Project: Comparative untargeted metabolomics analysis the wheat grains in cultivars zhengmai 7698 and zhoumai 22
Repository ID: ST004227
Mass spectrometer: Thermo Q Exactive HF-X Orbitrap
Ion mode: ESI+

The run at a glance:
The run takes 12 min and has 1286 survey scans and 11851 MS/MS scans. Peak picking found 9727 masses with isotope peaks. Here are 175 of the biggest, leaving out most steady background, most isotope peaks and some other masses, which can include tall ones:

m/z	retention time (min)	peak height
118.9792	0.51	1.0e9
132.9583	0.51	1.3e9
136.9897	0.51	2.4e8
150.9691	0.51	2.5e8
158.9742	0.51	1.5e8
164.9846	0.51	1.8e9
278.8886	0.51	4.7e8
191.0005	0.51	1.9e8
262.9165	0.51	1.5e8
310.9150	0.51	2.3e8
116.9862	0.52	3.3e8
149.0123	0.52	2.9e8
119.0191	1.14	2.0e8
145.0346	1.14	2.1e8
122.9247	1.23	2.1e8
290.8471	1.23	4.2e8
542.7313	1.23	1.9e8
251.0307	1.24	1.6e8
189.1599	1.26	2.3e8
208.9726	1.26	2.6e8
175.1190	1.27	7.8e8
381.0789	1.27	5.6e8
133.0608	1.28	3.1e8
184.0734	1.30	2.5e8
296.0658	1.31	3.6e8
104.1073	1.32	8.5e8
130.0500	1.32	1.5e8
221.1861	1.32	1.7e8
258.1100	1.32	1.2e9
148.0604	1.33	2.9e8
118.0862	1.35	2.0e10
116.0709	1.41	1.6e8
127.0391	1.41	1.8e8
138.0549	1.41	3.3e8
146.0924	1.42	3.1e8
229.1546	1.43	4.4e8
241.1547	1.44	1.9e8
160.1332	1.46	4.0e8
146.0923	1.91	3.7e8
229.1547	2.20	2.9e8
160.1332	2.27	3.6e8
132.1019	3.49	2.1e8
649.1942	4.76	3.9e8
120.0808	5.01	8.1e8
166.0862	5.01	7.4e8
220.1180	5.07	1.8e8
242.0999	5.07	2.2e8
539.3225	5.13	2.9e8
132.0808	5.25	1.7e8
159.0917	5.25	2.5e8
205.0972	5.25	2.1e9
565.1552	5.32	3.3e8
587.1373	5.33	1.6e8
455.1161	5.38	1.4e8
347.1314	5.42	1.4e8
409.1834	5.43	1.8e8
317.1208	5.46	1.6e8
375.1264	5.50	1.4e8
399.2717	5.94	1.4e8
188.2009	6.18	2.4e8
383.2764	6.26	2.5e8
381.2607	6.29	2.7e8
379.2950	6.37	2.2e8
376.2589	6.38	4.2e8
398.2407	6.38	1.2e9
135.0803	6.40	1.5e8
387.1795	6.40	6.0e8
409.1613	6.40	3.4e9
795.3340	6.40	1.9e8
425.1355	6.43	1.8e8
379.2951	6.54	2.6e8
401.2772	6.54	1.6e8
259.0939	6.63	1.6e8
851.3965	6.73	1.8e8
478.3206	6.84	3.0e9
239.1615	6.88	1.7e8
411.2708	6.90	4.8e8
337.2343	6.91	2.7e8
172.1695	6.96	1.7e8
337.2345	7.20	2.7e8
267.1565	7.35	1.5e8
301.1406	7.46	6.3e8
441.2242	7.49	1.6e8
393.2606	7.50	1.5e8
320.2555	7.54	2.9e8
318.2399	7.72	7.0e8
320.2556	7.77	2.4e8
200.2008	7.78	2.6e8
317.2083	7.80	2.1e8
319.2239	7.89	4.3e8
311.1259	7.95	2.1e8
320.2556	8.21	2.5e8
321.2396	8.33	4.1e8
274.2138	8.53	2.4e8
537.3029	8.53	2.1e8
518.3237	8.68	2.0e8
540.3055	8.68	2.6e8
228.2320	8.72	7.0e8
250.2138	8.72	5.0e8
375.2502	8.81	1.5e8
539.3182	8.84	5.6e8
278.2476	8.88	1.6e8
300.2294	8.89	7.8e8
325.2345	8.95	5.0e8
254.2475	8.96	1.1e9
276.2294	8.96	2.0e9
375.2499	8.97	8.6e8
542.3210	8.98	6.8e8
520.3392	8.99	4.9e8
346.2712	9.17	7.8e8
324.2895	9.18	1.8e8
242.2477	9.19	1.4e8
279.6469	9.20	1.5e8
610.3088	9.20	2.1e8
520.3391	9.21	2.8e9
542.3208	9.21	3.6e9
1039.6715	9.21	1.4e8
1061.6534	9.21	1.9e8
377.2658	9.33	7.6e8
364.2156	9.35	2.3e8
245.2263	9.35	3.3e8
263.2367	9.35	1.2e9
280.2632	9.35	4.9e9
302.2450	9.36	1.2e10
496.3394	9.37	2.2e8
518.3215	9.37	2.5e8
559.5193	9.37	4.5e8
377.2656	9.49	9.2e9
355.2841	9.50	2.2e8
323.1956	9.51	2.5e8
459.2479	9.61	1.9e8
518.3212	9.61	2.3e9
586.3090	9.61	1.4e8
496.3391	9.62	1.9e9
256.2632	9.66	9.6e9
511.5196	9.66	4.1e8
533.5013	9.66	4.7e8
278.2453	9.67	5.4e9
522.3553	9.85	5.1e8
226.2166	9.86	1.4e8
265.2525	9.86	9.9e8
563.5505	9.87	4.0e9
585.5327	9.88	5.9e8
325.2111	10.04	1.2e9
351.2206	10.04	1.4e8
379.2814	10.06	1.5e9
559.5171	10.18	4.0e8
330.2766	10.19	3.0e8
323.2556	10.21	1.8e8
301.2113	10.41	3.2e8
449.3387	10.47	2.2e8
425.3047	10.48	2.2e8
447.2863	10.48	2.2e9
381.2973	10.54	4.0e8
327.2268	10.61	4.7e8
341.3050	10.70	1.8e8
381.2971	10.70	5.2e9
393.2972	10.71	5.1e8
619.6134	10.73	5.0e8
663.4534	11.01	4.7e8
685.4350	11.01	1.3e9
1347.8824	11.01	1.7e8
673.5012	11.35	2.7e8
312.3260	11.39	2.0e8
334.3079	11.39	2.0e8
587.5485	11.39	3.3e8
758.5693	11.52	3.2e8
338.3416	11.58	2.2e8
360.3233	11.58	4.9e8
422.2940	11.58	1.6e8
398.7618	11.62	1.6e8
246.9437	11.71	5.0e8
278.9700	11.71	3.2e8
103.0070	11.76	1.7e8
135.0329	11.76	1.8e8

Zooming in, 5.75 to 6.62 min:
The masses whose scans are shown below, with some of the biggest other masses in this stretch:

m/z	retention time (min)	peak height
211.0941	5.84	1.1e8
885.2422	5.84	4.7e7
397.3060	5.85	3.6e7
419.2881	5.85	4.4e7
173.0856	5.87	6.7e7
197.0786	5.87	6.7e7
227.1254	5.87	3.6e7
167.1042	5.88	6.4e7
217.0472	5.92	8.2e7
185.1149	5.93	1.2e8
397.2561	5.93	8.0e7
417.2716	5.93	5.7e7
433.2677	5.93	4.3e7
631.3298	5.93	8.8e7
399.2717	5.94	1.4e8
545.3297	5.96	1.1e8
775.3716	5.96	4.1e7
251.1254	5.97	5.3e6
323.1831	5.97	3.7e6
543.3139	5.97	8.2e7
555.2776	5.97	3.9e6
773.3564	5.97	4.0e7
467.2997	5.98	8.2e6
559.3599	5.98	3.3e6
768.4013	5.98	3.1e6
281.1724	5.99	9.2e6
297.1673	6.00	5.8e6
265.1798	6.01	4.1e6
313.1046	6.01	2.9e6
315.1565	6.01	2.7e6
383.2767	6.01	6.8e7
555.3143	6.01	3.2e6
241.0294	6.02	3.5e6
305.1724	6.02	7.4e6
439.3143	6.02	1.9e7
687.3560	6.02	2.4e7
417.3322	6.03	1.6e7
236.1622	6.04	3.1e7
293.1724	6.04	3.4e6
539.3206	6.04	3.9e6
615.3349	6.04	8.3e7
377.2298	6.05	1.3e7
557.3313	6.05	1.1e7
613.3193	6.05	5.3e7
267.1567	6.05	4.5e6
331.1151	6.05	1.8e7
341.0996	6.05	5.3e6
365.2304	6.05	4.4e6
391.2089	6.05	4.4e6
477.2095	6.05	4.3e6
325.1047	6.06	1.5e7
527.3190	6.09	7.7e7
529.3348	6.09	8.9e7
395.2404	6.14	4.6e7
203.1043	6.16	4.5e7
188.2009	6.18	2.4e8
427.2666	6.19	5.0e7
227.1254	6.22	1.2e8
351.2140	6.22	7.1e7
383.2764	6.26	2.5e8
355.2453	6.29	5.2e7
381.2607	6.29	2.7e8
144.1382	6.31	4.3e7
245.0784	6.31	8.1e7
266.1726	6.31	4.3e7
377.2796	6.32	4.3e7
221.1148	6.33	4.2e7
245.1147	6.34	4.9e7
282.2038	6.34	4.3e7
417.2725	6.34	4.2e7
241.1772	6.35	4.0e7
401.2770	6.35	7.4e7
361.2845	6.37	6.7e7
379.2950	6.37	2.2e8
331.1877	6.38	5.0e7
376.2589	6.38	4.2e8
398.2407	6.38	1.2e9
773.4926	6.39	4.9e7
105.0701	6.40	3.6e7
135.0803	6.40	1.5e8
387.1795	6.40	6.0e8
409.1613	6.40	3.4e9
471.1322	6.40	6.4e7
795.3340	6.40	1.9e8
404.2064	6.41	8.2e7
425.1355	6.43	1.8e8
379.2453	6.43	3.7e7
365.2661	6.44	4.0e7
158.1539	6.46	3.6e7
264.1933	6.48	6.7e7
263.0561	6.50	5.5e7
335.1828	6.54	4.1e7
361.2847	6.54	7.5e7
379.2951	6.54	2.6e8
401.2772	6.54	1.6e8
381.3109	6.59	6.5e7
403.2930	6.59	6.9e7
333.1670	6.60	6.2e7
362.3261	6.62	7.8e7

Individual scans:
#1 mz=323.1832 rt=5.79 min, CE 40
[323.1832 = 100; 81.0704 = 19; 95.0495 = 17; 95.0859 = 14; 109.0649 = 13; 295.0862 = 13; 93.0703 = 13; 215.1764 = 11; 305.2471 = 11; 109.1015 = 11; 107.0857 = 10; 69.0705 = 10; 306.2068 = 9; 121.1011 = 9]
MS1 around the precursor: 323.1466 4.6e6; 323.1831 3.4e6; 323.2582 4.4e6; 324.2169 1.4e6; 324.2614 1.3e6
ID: Tentative composition C16H28NaO5+. This ion alone may not settle the call. The spectrum may be mixed.
Peak formulas, by exact mass: 69.0705 C5H9+; 81.0704 C6H9+; 93.0703 C7H9+; 95.0495 C6H7O+; 95.0859 C7H11+; 107.0857 C8H11+; 109.0649 C7H9O+; 109.1015 C8H13+; 121.1011 C9H13+; 323.1832 C16H28NaO5+ precursor

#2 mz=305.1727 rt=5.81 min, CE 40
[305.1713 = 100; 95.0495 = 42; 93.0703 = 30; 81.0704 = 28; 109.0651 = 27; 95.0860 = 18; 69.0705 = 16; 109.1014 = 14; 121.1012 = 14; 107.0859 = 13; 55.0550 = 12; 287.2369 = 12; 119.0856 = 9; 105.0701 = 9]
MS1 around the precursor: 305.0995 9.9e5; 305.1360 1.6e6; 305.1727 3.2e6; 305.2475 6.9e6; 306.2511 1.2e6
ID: Small ions: 121.1012 C9H13+, 119.0856 C9H11+, 109.1014 C8H13+, 109.0651 C7H9O+, 107.0859 C8H11+, 105.0701 C8H9+, 95.0860 C7H11+, 95.0495 C6H7O+, 93.0703 C7H9+, 81.0704 C6H9+, 69.0705 C5H9+, 55.0550 C4H7+. Tentative formulas, best first: C16H26NaO4+ 0.14. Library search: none. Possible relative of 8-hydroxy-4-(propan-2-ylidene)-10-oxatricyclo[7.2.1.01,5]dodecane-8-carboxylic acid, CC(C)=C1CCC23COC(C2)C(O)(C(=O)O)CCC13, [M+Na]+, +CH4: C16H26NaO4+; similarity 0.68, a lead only. The spectrum may be mixed.

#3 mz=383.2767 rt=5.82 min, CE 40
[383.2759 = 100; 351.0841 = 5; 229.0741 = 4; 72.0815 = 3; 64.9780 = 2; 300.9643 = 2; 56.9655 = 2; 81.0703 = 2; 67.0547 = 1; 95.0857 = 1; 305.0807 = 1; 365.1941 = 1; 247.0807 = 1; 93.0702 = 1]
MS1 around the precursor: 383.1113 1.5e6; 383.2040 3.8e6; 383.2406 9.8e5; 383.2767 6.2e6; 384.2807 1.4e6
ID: Small ions: 95.0857 C7H11+, 93.0702 C7H9+, 81.0703 C6H9+, 72.0815 C4H10N+, 67.0547 C5H7+. Formula: undetermined. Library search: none. The spectrum may be mixed.

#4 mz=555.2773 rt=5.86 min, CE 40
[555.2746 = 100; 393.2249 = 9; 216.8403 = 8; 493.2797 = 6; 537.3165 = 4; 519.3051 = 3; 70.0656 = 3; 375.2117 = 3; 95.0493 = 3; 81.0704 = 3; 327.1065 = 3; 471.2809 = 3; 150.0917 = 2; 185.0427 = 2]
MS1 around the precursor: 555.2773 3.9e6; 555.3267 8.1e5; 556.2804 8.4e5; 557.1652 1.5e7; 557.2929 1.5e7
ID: Precursor loses C6H10O5 to 393.2249. Small ions: 150.0917 C9H12NO+, 95.0493 C6H7O+, 81.0704 C6H9+, 70.0656 C4H8N+. Often a marker: 70.0656 (proline immonium); isomers are possible. Formula: undetermined. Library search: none.

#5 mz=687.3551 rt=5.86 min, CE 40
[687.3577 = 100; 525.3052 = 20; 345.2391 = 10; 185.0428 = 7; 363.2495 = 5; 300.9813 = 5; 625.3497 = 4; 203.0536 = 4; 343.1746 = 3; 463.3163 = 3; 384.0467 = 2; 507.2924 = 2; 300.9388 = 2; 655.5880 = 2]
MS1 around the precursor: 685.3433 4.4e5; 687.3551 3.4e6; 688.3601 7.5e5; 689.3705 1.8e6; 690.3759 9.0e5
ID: Ion C32H56NaO14+, likely [M+Na]+ of C32H56O14; structure open. This scan alone may not settle the call.
Peak formulas, by exact mass: 185.0428 C6H10NaO5+; 203.0536 C6H12NaO6+; 300.9813 C8H6NaO11+; 343.1746 C15H28NaO7+; 507.2924 C26H44NaO8+; 525.3052 C26H46NaO9+; 687.3577 C32H56NaO14+ precursor

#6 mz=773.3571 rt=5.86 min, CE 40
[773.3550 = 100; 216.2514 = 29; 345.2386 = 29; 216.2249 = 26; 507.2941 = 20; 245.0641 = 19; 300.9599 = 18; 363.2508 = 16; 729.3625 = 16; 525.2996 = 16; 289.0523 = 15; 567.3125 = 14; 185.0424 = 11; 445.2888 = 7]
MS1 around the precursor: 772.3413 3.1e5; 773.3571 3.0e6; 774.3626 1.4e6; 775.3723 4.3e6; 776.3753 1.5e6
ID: Tentative composition C35H58NaO17+. This scan alone may not settle the call.

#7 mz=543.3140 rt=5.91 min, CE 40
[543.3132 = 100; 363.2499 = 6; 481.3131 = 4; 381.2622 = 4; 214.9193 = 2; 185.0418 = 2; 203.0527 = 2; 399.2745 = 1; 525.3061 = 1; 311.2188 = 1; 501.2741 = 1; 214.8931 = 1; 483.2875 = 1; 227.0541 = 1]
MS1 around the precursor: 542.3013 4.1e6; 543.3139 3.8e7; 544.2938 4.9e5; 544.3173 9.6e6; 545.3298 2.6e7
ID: Ion C26H48NaO10+, likely [M+Na]+ of C26H48O10; structure open.
Peak formulas, by exact mass: 185.0418 C6H10NaO5+; 203.0527 C6H12NaO6+; 227.0541 C8H12NaO6+; 381.2622 C20H38NaO5+; 399.2745 C22H39O6+; 481.3131 C25H46NaO7+ (CH2O3 lost); 525.3061 C26H46NaO9+ (H2O lost); 543.3132 C26H48NaO10+ precursor

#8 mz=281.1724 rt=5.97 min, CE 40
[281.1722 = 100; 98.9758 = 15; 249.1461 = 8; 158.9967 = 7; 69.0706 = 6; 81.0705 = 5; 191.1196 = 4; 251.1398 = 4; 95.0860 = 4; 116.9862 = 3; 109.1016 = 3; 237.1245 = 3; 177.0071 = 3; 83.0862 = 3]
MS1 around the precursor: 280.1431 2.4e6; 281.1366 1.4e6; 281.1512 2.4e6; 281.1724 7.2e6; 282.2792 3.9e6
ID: Ion formula C14H26NaO4+; adduct and structure open. This scan alone may not settle the call.

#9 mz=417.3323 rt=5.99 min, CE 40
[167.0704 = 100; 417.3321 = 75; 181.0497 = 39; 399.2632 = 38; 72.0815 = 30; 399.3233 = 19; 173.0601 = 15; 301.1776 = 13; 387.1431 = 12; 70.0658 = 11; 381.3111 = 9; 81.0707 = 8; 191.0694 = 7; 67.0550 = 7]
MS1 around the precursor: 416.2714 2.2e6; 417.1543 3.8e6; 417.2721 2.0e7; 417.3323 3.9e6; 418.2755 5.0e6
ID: Small ions: 81.0707 C6H9+, 72.0815 C4H10N+, 70.0658 C4H8N+, 67.0550 C5H7+. Formula: undetermined. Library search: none. The spectrum may be mixed.

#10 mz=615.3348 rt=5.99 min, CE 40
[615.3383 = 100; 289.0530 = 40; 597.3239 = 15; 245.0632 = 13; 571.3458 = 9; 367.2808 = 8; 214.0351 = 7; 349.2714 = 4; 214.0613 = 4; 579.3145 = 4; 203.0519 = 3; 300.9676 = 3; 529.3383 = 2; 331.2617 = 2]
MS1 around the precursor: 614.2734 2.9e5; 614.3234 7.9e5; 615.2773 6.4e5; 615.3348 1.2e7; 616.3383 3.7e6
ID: Ion C29H52NaO12+, likely [M+Na]+ of C29H52O12; structure open.
Peak formulas, by exact mass: 245.0632 C8H14NaO7+; 289.0530 C9H14NaO9+; 331.2617 C20H36NaO2+; 349.2714 C20H38NaO3+; 571.3458 C28H52NaO10+ (CO2 lost); 597.3239 C29H50NaO11+ (H2O lost); 615.3383 C29H52NaO12+ precursor

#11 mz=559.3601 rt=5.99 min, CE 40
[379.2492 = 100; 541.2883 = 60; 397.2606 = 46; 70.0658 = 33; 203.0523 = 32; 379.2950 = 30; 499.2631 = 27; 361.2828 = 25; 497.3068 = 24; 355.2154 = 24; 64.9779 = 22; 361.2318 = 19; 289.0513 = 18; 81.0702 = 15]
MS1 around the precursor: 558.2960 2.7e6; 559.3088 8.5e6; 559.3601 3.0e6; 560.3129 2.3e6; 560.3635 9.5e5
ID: Small ions: 81.0702 C6H9+, 70.0658 C4H8N+. Often a marker: 70.0658 (proline immonium); isomers are possible. Formula: undetermined. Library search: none. The spectrum may be mixed.

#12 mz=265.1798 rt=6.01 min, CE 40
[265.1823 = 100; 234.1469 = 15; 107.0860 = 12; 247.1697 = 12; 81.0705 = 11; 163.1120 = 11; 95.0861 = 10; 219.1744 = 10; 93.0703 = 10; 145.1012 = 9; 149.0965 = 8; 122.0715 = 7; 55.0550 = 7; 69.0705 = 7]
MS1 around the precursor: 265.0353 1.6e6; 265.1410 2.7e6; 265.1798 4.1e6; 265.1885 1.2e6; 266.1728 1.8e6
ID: Precursor loses H2O to 247.1697, CH2O2 to 219.1744. Small ions: 163.1120 C11H15O+, 149.0965 C10H13O+, 145.1012 C11H13+, 107.0860 C8H11+, 95.0861 C7H11+, 93.0703 C7H9+, 81.0705 C6H9+, 69.0705 C5H9+, 55.0550 C4H7+. Formula: undetermined. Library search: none. The spectrum may be mixed.

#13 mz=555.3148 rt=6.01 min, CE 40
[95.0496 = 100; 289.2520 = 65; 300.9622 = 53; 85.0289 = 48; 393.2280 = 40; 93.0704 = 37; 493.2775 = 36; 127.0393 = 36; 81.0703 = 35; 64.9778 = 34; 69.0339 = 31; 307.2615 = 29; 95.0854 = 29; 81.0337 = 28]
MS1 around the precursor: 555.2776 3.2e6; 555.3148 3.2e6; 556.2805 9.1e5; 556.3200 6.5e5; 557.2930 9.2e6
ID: Small ions: 127.0393 C6H7O3+, 95.0854 C7H11+, 95.0496 C6H7O+, 93.0704 C7H9+, 85.0289 C4H5O2+, 81.0703 C6H9+, 81.0337 C5H5O+, 69.0339 C4H5O+. Formula: undetermined. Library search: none. The spectrum may be mixed.

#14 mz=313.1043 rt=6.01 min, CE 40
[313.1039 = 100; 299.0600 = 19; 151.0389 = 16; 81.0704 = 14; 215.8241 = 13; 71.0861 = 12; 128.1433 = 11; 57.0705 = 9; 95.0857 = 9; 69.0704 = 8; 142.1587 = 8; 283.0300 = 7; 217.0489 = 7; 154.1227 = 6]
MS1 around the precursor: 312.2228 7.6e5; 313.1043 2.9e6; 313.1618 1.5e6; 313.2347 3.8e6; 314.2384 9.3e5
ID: Tentative composition C16H18NaO5+. The spectrum may be mixed.
Peak formulas, by exact mass: 57.0705 C4H9+; 69.0704 C5H9+; 71.0861 C5H11+; 81.0704 C6H9+; 95.0857 C7H11+; 151.0389 C8H7O3+; 313.1039 C16H18NaO5+ precursor

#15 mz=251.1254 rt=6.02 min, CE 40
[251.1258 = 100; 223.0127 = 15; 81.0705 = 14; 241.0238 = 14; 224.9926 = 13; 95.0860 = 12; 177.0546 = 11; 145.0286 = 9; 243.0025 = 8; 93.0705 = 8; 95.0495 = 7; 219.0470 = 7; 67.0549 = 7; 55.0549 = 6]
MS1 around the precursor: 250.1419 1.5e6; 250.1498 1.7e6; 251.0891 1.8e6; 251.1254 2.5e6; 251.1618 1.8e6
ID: Small ions: 95.0860 C7H11+, 95.0495 C6H7O+, 93.0705 C7H9+, 81.0705 C6H9+, 67.0549 C5H7+, 55.0549 C4H7+. Formula: undetermined. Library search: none. The spectrum may be mixed.

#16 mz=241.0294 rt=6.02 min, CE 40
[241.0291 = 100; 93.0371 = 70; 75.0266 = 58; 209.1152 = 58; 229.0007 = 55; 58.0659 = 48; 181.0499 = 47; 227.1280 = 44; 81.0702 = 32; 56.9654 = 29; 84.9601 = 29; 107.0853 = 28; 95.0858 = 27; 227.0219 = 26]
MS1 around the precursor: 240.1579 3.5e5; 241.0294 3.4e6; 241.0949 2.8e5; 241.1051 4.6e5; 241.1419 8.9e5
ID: Formula: undetermined. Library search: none.

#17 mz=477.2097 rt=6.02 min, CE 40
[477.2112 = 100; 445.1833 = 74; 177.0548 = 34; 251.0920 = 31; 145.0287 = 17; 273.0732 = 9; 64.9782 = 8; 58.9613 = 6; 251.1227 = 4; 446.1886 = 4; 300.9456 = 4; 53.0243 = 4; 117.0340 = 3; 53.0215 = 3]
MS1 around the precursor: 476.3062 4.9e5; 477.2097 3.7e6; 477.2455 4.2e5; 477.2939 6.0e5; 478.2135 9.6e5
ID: Ion C23H34NaO9+, likely [M+Na]+ of C23H34O9; structure open.
Peak formulas, by exact mass: 117.0340 C8H5O+; 145.0287 C9H5O2+; 177.0548 C10H9O3+; 251.0920 C13H15O5+; 273.0732 C13H14NaO5+; 445.1833 C22H30NaO8+ (CH4O lost); 477.2112 C23H34NaO9+ precursor

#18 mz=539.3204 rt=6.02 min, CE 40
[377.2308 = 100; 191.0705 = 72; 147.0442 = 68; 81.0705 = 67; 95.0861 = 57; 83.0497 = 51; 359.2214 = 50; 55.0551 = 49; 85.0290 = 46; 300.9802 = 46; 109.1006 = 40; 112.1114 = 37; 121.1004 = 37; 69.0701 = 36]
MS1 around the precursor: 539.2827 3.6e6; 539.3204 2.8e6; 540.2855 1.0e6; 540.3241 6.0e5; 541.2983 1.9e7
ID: Small ions: 95.0861 C7H11+, 85.0290 C4H5O2+, 83.0497 C5H7O+, 81.0705 C6H9+, 69.0701 C5H9+. Tentative formulas, best first: C23H48N4O8P+ 0.35. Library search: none. The spectrum may be mixed.

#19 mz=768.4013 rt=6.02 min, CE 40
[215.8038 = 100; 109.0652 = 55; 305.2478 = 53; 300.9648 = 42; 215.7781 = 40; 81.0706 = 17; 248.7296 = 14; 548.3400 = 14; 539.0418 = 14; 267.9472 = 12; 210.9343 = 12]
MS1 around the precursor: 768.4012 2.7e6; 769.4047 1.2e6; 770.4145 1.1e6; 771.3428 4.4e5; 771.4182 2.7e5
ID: Tentative composition C35H62NO17+. This ion alone may not settle the call. Some main peaks are unassigned, so the spectrum may be mixed.

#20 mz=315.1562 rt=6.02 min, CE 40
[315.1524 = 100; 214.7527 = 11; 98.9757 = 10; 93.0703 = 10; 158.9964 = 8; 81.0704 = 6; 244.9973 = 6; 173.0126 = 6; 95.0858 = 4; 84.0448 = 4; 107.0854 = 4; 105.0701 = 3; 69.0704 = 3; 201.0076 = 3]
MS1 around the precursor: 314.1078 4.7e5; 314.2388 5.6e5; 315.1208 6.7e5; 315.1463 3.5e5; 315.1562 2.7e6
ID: Small ions: 107.0854 C8H11+, 105.0701 C8H9+, 95.0858 C7H11+, 93.0703 C7H9+, 84.0448 C4H6NO+, 81.0704 C6H9+, 69.0704 C5H9+. Often a marker: 84.0448 (glutamate or glutamine fragment); isomers are possible. Formula: undetermined. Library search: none.

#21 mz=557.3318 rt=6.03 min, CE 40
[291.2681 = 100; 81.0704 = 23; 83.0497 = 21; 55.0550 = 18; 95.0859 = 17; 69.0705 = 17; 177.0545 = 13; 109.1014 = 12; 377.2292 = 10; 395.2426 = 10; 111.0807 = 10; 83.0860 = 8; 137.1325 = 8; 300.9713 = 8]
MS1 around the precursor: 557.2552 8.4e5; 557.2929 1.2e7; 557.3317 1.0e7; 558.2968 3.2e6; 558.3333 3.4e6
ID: Tentative formulas, best first: C29H49O10+ 0.85. Under C29H49O10+: peaks explained: 395.2426 C22H35O6+, 291.2681 C20H35O+, 177.0545 C10H9O3+, 137.1325 C10H17+, 111.0807 C7H11O+, 109.1014 C8H13+, 95.0859 C7H11+, 83.0860 C6H11+, 83.0497 C5H7O+, 81.0704 C6H9+, 69.0705 C5H9+, 55.0550 C4H7+. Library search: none. The spectrum may be mixed.

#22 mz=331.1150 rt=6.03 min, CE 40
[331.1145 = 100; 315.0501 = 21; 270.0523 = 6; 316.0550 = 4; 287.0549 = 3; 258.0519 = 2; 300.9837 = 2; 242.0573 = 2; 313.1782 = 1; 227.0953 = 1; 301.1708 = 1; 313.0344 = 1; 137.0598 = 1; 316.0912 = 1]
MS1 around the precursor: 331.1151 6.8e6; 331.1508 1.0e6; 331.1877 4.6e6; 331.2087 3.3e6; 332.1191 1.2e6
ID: Tentative composition C16H20NaO6+. The spectrum may be mixed.

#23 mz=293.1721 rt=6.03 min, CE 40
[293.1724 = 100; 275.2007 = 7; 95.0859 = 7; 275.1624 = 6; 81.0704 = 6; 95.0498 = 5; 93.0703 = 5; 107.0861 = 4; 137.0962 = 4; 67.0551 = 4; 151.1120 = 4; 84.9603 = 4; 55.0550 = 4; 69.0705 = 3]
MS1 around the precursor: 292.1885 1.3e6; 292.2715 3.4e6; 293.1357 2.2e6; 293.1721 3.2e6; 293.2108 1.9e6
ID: Ion C15H26NaO4+, likely [M+Na]+ of C15H26O4; structure open. The spectrum may be mixed.
Peak formulas, by exact mass: 55.0550 C4H7+; 67.0551 C5H7+; 69.0705 C5H9+; 81.0704 C6H9+; 93.0703 C7H9+; 95.0498 C6H7O+; 95.0859 C7H11+; 107.0861 C8H11+; 137.0962 C9H13O+; 151.1120 C10H15O+; 275.1624 C15H24NaO3+ (H2O lost); 293.1724 C15H26NaO4+ precursor

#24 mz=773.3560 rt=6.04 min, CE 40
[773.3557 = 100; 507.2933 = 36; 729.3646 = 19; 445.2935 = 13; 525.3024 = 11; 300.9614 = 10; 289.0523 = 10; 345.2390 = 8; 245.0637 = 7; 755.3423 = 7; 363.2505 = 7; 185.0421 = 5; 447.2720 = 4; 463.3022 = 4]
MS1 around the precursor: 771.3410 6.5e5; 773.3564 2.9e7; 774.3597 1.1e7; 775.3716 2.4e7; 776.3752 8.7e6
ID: Ion C35H58NaO17+, likely [M+Na]+ of C35H58O17; structure open.
Peak formulas, by exact mass: 185.0421 C6H10NaO5+; 245.0637 C8H14NaO7+; 363.2505 C20H36NaO4+; 445.2935 C25H42NaO5+; 447.2720 C24H40NaO6+; 507.2933 C26H44NaO8+; 773.3557 C35H58NaO17+ precursor

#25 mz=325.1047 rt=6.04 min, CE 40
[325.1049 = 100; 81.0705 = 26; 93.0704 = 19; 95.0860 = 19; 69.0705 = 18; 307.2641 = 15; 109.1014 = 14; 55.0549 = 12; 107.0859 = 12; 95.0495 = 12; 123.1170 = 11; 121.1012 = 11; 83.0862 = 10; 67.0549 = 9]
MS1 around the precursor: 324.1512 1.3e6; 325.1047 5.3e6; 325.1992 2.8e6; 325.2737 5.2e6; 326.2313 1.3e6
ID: Ion C17H18NaO5+, likely [M+Na]+ of C17H18O5; structure open. The spectrum may be mixed.
Peak formulas, by exact mass: 55.0549 C4H7+; 67.0549 C5H7+; 69.0705 C5H9+; 81.0705 C6H9+; 83.0862 C6H11+; 93.0704 C7H9+; 95.0495 C6H7O+; 95.0860 C7H11+; 107.0859 C8H11+; 109.1014 C8H13+; 121.1012 C9H13+; 123.1170 C9H15+; 325.1049 C17H18NaO5+ precursor

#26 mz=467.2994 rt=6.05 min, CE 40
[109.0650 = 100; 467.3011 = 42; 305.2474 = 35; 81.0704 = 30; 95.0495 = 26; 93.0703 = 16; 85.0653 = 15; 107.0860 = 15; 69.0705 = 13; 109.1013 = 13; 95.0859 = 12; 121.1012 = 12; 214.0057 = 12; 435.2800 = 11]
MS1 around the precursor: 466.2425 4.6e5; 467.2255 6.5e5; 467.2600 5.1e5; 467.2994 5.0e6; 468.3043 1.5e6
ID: Precursor loses C6H10O5 to 305.2474. Tentative formulas, best first: C26H43O7+ 0.51. Under C26H43O7+: fragments: 305.2474 C20H33O2+, 121.1012 C9H13+, 109.1013 C8H13+, 109.0650 C7H9O+, 107.0860 C8H11+, 95.0859 C7H11+, 95.0495 C6H7O+, 93.0703 C7H9+, 85.0653 C5H9O+, 81.0704 C6H9+, 69.0705 C5H9+. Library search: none.

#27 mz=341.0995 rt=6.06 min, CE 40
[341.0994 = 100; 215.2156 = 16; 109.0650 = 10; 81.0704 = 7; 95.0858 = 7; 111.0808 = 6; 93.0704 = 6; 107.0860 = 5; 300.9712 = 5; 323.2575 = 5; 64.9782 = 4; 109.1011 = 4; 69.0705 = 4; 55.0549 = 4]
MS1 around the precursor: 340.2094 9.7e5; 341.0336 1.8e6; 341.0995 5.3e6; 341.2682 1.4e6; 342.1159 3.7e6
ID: Ion C17H18NaO6+, likely [M+Na]+ of C17H18O6; structure open. The spectrum may be mixed.
Peak formulas, by exact mass: 55.0549 C4H7+; 69.0705 C5H9+; 81.0704 C6H9+; 93.0704 C7H9+; 95.0858 C7H11+; 107.0860 C8H11+; 109.0650 C7H9O+; 109.1011 C8H13+; 111.0808 C7H11O+; 341.0994 C17H18NaO6+ precursor

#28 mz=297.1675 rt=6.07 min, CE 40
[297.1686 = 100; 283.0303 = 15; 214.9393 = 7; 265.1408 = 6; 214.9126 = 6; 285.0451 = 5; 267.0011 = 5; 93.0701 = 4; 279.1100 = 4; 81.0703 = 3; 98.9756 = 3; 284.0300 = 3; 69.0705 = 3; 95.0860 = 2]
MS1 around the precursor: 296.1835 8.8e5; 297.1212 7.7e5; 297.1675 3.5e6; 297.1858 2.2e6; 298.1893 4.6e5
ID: Tentative composition C14H26NaO5+. This spectrum alone may not be enough to confirm it. The spectrum may be mixed.

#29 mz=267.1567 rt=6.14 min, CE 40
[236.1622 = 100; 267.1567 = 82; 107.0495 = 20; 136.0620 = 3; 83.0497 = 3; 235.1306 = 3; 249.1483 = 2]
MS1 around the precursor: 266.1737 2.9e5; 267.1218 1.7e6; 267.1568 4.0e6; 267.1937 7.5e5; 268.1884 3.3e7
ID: Tentative composition C13H24NaO4+. This ion alone may not settle the call.

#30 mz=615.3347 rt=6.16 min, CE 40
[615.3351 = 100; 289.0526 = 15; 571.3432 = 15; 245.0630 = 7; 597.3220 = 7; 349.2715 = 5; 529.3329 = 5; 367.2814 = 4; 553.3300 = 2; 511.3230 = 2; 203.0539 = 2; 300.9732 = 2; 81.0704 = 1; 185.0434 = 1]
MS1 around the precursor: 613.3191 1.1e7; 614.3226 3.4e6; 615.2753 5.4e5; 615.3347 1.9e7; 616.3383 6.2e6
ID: Ion C29H52NaO12+, likely [M+Na]+ of C29H52O12; structure open.

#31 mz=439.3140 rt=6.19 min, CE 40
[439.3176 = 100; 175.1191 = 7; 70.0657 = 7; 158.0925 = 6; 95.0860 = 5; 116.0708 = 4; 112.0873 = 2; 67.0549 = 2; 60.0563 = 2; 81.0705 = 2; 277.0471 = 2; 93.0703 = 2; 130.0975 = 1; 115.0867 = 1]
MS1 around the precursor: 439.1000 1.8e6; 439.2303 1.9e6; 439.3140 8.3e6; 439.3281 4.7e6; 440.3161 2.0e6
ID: Small ions: 158.0925 C6H12N3O2+, 130.0975 C5H12N3O+, 116.0708 C5H10NO2+, 115.0867 C5H11N2O+, 112.0873 C5H10N3+, 95.0860 C7H11+, 93.0703 C7H9+, 81.0705 C6H9+, 70.0657 C4H8N+, 67.0549 C5H7+. Often a marker: 70.0657 (proline immonium); isomers are possible. Formula: undetermined. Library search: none. The spectrum may be mixed.

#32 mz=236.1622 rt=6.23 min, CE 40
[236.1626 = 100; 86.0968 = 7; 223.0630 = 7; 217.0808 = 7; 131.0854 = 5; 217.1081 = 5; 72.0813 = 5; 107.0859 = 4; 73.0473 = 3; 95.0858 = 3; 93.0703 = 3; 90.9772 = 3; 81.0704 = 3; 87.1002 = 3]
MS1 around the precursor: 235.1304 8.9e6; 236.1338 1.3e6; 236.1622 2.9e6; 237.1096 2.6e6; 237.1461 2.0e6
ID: Small ions: 95.0858 C7H11+, 86.0968 C5H12N+, 81.0704 C6H9+, 72.0813 C4H10N+. Often a marker: 86.0968 (leucine or isoleucine immonium); isomers are possible. Formula: undetermined. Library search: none.

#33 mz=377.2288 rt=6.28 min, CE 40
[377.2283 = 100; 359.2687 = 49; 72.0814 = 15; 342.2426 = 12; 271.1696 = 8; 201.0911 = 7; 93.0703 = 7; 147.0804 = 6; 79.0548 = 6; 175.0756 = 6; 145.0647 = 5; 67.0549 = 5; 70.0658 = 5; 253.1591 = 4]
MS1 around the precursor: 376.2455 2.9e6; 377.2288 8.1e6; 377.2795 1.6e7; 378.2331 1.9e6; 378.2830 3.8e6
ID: Small ions: 93.0703 C7H9+, 79.0548 C6H7+, 72.0814 C4H10N+, 70.0658 C4H8N+, 67.0549 C5H7+. Formula: undetermined. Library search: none. The spectrum may be mixed.

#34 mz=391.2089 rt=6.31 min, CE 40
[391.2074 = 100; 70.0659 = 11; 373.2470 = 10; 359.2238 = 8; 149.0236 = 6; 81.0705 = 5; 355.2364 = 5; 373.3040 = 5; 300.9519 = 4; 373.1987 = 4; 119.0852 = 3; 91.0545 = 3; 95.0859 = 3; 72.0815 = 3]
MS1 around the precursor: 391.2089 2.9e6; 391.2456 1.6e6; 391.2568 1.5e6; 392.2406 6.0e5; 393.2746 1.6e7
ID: Precursor loses H2O to 373.1987. Small ions: 119.0852 C9H11+, 95.0859 C7H11+, 91.0545 C7H7+, 81.0705 C6H9+, 72.0815 C4H10N+, 70.0659 C4H8N+. Often a marker: 91.0545 (benzyl or tropylium), 70.0659 (proline immonium); isomers are possible. Formula: undetermined. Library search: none. The spectrum may be mixed.

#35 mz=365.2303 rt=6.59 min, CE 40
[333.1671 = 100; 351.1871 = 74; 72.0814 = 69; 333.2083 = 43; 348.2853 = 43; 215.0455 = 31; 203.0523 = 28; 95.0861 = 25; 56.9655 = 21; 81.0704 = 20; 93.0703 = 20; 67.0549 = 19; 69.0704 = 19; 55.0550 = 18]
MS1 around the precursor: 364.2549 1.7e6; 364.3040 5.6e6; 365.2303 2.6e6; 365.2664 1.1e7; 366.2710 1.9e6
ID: Small ions: 95.0861 C7H11+, 93.0703 C7H9+, 81.0704 C6H9+, 72.0814 C4H10N+, 69.0704 C5H9+, 67.0549 C5H7+, 55.0550 C4H7+. Formula: undetermined. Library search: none. The spectrum may be mixed.

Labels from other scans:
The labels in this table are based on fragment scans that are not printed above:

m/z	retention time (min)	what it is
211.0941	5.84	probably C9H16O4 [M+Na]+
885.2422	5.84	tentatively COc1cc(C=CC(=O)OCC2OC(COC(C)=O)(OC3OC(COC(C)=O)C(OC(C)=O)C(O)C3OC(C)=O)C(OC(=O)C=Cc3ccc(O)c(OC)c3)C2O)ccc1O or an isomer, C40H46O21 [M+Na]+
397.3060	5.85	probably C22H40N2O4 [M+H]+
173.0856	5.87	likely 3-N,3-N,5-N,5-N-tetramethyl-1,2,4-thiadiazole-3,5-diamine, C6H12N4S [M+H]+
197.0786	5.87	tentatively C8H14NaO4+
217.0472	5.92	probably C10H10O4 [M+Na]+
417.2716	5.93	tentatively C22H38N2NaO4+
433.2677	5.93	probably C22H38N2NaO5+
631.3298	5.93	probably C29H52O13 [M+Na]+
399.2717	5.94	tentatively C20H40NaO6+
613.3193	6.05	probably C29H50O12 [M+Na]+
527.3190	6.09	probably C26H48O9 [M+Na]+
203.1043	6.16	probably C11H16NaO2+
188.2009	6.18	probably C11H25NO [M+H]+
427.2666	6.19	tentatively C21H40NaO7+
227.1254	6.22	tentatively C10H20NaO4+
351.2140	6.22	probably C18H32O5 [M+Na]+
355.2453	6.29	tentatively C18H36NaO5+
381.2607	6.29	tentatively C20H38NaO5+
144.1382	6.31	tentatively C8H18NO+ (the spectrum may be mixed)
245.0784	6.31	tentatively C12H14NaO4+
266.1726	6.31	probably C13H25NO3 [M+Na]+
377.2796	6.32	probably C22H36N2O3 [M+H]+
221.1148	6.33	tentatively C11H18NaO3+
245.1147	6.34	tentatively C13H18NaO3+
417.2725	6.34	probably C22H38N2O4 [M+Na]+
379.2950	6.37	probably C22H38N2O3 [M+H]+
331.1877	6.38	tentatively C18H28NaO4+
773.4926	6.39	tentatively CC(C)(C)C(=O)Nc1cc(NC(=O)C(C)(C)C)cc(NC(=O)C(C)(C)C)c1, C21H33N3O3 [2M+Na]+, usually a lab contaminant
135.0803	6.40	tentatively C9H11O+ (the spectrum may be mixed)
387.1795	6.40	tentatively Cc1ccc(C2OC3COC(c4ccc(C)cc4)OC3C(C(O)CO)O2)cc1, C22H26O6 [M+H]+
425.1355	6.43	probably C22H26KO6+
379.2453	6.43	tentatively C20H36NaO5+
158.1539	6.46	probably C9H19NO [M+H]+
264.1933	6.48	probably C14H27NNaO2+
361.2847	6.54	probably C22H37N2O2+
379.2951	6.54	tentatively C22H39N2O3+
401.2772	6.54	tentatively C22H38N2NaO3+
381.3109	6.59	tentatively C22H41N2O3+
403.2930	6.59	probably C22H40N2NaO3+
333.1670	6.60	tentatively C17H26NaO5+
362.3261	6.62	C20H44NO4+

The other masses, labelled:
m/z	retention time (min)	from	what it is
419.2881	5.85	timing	probably [M+Na]+ of the molecule that gives 397.3060 (C22H40N2O4)
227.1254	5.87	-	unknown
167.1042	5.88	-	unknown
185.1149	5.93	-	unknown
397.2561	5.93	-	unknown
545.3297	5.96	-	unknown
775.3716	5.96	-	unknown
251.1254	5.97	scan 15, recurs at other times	unknown (perhaps background, or a peak's tail)
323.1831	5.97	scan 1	tentatively C16H28NaO5+ (the spectrum may be mixed)
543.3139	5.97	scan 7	probably C26H48O10 [M+Na]+
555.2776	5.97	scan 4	unknown
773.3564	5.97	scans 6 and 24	probably C35H58O17 [M+Na]+
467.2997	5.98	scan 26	unknown
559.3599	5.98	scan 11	unknown
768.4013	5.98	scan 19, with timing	probably [M+NH4]+ of the molecule that gives 773.3564 (C35H58O17)
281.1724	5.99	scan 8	probably C14H26NaO4+
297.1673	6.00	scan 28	tentatively C14H26NaO5+ (the spectrum may be mixed)
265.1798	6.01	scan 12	unknown
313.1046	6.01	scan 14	tentatively C16H18NaO5+ (the spectrum may be mixed)
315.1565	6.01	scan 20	unknown
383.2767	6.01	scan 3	unknown
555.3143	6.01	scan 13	unknown
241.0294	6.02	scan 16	unknown
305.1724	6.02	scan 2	unknown
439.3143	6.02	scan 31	unknown
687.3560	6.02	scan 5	probably C32H56O14 [M+Na]+
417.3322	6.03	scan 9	unknown
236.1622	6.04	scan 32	unknown
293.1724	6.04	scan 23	probably C15H26O4 [M+Na]+ (the spectrum may be mixed)
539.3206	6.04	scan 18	unknown
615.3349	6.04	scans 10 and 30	probably C29H52O12 [M+Na]+
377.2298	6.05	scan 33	unknown
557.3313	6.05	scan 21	unknown
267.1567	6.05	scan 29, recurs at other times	tentatively C13H24NaO4+ (perhaps background, or a peak's tail)
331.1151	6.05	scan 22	tentatively C16H20NaO6+ (the spectrum may be mixed)
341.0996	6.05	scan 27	probably C17H18O6 [M+Na]+ (the spectrum may be mixed)
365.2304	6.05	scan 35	unknown
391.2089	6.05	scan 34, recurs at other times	unknown (perhaps background, or a peak's tail)
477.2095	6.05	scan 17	probably C23H34O9 [M+Na]+
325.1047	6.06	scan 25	probably C17H18O5 [M+Na]+ (the spectrum may be mixed)
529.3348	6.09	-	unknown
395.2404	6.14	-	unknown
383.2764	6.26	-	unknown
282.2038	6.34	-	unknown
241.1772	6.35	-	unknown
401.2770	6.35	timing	probably [M+Na]+ of the molecule that gives 379.2950 (C22H38N2O3)
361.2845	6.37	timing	probably [M+H-H2O]+ of the molecule that gives 379.2950 (C22H38N2O3)
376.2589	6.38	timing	probably [M+H]+ of the molecule that gives 773.4926 (C21H33N3O3), usually a lab contaminant
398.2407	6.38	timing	probably [M+Na]+ of the molecule that gives 773.4926 (C21H33N3O3), usually a lab contaminant
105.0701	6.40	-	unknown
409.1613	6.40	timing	probably [M+Na]+ of the molecule that gives 387.1795 (C22H26O6)
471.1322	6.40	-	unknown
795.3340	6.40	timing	probably [2M+Na]+ of the molecule that gives 387.1795 (C22H26O6)
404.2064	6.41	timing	probably [M+NH4]+ of the molecule that gives 387.1795 (C22H26O6)
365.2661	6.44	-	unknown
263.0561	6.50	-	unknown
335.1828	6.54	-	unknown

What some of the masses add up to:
- At 5.85 min, 2 masses probably come from one molecule, C22H40N2O4: 397.3060 [M+H]+ and 419.2881 [M+Na]+.
- At 5.97 min, 2 masses probably come from one molecule, C35H58O17: 773.3564 [M+Na]+ and 768.4013 [M+NH4]+.
- At 6.37 min, 3 masses probably come from one molecule, C22H38N2O3: 379.2950 [M+H]+, 401.2770 [M+Na]+ and 361.2845 [M+H-H2O]+.
- At 6.39 min, 3 masses probably come from one molecule, tentatively CC(C)(C)C(=O)Nc1cc(NC(=O)C(C)(C)C)cc(NC(=O)C(C)(C)C)c1 (C21H33N3O3), usually a lab contaminant: 773.4926 [2M+Na]+, 376.2589 [M+H]+ and 398.2407 [M+Na]+.
- At 6.40 min, 4 masses probably come from one molecule, tentatively Cc1ccc(C2OC3COC(c4ccc(C)cc4)OC3C(C(O)CO)O2)cc1 (C22H26O6): 387.1795 [M+H]+, 409.1613 [M+Na]+, 404.2064 [M+NH4]+ and 795.3340 [2M+Na]+.